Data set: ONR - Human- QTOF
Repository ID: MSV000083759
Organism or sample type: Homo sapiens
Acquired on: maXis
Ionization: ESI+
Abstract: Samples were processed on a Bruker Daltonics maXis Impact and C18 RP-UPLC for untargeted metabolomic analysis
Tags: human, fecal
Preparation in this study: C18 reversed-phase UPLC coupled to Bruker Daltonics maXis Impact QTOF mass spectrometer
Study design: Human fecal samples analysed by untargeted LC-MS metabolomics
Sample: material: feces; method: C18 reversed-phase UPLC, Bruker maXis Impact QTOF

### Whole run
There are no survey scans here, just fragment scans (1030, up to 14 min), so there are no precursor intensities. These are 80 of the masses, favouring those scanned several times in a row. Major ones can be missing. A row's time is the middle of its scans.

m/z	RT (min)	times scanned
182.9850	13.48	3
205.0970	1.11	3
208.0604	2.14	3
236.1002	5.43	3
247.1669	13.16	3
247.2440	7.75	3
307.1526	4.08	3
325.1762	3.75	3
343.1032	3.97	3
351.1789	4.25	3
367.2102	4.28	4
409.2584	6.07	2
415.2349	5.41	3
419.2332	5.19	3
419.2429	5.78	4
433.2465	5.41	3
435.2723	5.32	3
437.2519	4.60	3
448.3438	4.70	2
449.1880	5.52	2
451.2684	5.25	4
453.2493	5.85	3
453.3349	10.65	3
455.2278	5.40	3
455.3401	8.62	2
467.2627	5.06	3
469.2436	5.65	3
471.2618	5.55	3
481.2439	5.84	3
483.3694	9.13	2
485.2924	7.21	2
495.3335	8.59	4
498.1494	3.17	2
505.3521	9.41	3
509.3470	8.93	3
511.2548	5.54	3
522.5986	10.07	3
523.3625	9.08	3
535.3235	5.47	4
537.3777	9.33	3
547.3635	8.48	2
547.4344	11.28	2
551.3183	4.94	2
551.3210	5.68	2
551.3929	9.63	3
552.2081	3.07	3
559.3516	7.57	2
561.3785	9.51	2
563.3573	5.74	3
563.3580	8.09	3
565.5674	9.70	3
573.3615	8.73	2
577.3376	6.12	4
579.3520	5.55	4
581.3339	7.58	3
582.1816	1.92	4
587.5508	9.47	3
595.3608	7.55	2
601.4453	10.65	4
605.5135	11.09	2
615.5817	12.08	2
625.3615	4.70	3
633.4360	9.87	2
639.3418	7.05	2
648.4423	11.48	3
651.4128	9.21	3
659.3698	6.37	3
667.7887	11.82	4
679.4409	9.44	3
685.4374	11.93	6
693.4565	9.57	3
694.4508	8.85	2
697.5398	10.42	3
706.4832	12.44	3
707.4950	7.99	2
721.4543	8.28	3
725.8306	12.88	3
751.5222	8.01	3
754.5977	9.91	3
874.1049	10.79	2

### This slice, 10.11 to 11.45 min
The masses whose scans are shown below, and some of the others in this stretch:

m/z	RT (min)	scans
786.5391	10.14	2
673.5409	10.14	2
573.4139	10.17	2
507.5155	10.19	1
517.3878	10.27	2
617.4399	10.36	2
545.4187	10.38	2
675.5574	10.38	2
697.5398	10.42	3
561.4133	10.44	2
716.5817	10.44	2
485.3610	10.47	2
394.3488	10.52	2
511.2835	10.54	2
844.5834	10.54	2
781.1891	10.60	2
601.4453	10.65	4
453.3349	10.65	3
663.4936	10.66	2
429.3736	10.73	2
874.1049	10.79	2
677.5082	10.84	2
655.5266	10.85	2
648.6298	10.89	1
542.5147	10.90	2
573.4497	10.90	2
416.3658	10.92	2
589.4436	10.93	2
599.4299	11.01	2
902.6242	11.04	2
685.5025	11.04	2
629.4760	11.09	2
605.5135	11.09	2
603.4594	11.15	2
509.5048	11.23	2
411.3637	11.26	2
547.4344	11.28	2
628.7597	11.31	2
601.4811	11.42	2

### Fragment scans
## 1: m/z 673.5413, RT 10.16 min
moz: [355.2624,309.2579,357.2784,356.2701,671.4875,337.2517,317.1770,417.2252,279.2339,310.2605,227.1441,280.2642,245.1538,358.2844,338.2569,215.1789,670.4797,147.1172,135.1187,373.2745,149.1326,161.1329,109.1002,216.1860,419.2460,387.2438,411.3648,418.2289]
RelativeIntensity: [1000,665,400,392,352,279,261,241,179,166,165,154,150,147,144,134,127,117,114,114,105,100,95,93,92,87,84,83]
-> Assigned ions: 357.2784 C24H37O2+, 355.2624 C24H35O2+, 309.2579 C23H33+. [M+H]+ of C42H72O6; probably CCCCCCCCC=CCCCCCCCC(=O)OC1CCC2(C)C(C1)CC(O)C1C2CC(O)C2(C)C(C(C)CCC(=O)O)CCC12 or a near isomer.
Ranked candidates for C42H72O6 [M+H]+: 8% CCCCCCCCC=CCCCCCCCC(=O)OC1CCC2(C)C(C1)CC(O)C1C2CC(O)C2(C)C(C(C)CCC(=O)O)CCC12; 3% CCCCCCC(O)CC=CCCCCCCCC(=O)OC1CCC2(C)C(CCC3C2CC(O)C2(C)C(C(C)CCC(=O)O)CCC32)C1 (in silico); 89% none of these

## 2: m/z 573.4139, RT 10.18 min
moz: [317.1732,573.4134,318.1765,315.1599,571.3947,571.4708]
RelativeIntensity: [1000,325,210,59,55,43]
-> Likely formula C33H58O6 ([M+Na]+, ion C33H58NaO6+).

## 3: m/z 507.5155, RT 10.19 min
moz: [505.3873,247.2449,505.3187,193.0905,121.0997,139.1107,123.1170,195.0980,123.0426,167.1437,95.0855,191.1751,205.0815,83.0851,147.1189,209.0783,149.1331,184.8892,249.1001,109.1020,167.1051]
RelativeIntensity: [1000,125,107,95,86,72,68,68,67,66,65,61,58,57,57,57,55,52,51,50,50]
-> Assigned ions: 247.2449 C18H31+, 121.0997 C9H13+. Ion formula probably C34H67O2+. Some main peaks are unassigned, so the spectrum may be mixed.

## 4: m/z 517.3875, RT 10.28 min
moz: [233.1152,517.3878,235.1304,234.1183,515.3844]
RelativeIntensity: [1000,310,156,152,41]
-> Peaks explained: 235.1304 C12H20NaO3+, 233.1152 C12H18NaO3+. Likely formula C30H54O5 ([M+Na]+, ion C30H54NaO5+).

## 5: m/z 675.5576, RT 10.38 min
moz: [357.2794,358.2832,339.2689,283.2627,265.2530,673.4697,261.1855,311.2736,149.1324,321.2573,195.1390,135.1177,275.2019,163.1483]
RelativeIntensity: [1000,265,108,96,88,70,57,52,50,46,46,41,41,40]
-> Assigned product ions: 357.2794 C24H37O2+, 339.2689 C24H35O+, 311.2736 C23H35+, 283.2627 C18H35O2+, 265.2530 C18H33O+, 261.1855 C17H25O2+. Likely formula C42H74O6 ([M+H]+, ion C42H75O6+).
Ranked candidates for C42H74O6 [M+H]+: 8% CCCCCCC(O)CCCCCCCCCCC(=O)OC1CCC2(C)C(CCC3C2CC(O)C2(C)C(C(C)CCC(=O)O)CCC32)C1 (in silico); 6% CCCCCCC(O)CCCCCCCCCCC(=O)OC1CCC2(C)C(C1)CC(O)C1C2CCC2(C)C(C(C)CCC(=O)O)CCC12 (in silico); 86% none of these

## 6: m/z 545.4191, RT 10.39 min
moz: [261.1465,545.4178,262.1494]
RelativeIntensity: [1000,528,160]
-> Likely formula C32H58O5 ([M+Na]+, ion C32H58NaO5+).
Ranked candidates for C32H58O5 [M+Na]+: 4% CCCCCCCCCCCCCCCCCC(=O)OC1CCC(C)C23OC(C)C(CC(O)C12C)C3O (in silico); 3% CCCCCCCCCCCCCCCCCC(=O)OC1CCC(O)C2CC(=O)OC(C)CCCCC12 (in silico); 3% CCCCCCCCCCCCCCCCCOC1OC2OC3(C)CCC4C(C)CCC(C1C)C24OO3 (in silico); 90% none of these

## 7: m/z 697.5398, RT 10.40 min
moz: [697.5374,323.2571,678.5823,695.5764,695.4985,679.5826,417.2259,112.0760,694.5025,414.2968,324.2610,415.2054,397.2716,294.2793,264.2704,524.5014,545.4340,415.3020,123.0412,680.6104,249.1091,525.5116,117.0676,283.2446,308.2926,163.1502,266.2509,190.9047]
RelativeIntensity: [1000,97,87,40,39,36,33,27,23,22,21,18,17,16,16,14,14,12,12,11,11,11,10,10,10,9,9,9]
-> Elutes with scan 5, and the two masses fit one molecule, C42H74O6, as [M+H]+ there and [M+Na]+ here. That would make the ion C42H74NaO6+.

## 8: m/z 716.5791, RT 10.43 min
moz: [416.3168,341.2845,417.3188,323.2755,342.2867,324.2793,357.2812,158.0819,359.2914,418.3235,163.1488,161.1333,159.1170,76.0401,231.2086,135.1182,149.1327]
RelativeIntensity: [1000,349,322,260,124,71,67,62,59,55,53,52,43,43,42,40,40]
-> Fragments: 416.3168 C26H42NO3+, 341.2845 C24H37O+, 323.2755 C24H35+. Likely formula C44H77NO6 ([M+H]+, ion C44H78NO6+).
Ranked candidates for C44H77NO6 [M+H]+: 17% CCCCCCC(O)CCCCCCCCCCC(=O)OC1CCC2(C)C(CCC3C2CCC2(C)C(C(C)CCC(=O)NCC(=O)O)CCC32)C1 (in silico); 83% none of these

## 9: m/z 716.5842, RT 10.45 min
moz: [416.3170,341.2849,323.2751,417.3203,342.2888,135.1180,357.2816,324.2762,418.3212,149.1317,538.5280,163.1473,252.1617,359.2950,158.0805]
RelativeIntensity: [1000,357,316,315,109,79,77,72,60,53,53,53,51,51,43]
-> Assigned ions: 416.3170 C26H42NO3+, 341.2849 C24H37O+, 323.2751 C24H35+. Likely formula C44H77NO6 ([M+H]+, ion C44H78NO6+).
Ranked candidates for C44H77NO6 [M+H]+: 17% CCCCCCC(O)CCCCCCCCCCC(=O)OC1CCC2(C)C(CCC3C2CCC2(C)C(C(C)CCC(=O)NCC(=O)O)CCC32)C1 (in silico); 83% none of these

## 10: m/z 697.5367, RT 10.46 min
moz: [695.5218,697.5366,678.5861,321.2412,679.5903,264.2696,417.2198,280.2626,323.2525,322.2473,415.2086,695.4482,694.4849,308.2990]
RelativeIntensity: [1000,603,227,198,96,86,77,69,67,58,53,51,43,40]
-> Appears at about the same time as scan 5, and together they fit one molecule, C42H74O6, as [M+H]+ there and [M+Na]+ here. The ion is then C42H74NaO6+.

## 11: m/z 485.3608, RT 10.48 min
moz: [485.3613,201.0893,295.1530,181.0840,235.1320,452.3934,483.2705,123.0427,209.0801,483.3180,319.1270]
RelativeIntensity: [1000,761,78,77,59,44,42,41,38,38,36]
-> Ranked ion formulas (unconfirmed): C26H49N2O6+ 0.23.

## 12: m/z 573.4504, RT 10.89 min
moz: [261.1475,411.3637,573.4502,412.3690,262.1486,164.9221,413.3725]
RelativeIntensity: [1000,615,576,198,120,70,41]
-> Ranked ion formulas (unconfirmed): C31H61N2O7+ 0.17.

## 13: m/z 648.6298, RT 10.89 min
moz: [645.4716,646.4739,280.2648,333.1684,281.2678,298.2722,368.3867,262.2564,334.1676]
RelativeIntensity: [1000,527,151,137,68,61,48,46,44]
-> Assigned ions: 298.2722 C18H36NO2+, 280.2648 C18H34NO+. Ion formula probably C42H82NO3+. Some main peaks are unassigned, so the spectrum may be mixed.

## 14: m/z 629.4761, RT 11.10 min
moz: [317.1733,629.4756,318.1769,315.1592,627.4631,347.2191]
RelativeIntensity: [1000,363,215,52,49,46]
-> Ranked ion formulas (unconfirmed): C34H65N2O8+ 0.09.

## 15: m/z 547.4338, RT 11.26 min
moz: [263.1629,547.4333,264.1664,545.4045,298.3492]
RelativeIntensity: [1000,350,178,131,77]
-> Ranked ion formulas (unconfirmed): C29H59N2O7+ 0.09.

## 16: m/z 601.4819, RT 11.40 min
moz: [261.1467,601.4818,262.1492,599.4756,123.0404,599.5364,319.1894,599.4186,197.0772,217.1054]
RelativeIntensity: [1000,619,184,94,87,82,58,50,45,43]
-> Ranked ion formulas (unconfirmed): C33H65N2O7+ 0.14.

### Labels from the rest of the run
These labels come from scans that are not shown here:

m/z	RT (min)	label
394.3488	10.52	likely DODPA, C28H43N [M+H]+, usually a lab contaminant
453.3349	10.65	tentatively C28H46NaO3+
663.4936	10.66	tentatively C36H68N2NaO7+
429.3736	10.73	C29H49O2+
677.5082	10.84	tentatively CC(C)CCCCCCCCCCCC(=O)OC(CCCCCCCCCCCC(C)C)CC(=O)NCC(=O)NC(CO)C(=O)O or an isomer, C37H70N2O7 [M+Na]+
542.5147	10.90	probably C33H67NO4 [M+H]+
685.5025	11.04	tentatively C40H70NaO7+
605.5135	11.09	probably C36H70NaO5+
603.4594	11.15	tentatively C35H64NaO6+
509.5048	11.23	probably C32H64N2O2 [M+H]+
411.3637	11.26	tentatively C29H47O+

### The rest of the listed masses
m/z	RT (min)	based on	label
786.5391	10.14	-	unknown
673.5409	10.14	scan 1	likely CCCCCCCCC=CCCCCCCCC(=O)OC1CCC2(C)C(C1)CC(O)C1C2CC(O)C2(C)C(C(C)CCC(=O)O)CCC12 or an isomer, C42H72O6 [M+H]+
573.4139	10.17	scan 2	probably C33H58O6 [M+Na]+
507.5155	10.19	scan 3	tentatively C34H67O2+ (the spectrum may be mixed)
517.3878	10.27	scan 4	probably C30H54O5 [M+Na]+
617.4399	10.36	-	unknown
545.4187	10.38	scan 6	probably C32H58O5 [M+Na]+
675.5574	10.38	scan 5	probably C42H74O6 [M+H]+
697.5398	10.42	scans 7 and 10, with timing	probably [M+Na]+ of the molecule that gives 675.5574 (C42H74O6)
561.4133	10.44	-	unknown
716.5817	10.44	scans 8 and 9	probably C44H77NO6 [M+H]+
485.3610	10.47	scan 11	unknown
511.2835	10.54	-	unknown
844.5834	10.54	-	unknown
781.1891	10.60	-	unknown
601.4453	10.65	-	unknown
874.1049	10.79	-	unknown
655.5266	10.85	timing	probably [M+H]+ of the molecule that gives 677.5082 (C37H70N2O7)
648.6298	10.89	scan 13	tentatively C42H82NO3+ (the spectrum may be mixed)
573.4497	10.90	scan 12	unknown
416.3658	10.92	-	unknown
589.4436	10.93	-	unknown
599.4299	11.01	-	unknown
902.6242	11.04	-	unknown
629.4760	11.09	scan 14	unknown
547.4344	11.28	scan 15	unknown
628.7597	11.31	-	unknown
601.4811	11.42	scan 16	unknown

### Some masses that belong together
- At 10.38 min, 2 masses probably come from one molecule, C42H74O6: 675.5574 [M+H]+ and 697.5398 [M+Na]+.
- At 10.84 min, 2 masses probably come from one molecule, tentatively CC(C)CCCCCCCCCCCC(=O)OC(CCCCCCCCCCCC(C)C)CC(=O)NCC(=O)NC(CO)C(=O)O or an isomer (C37H70N2O7): 677.5082 [M+Na]+ and 655.5266 [M+H]+.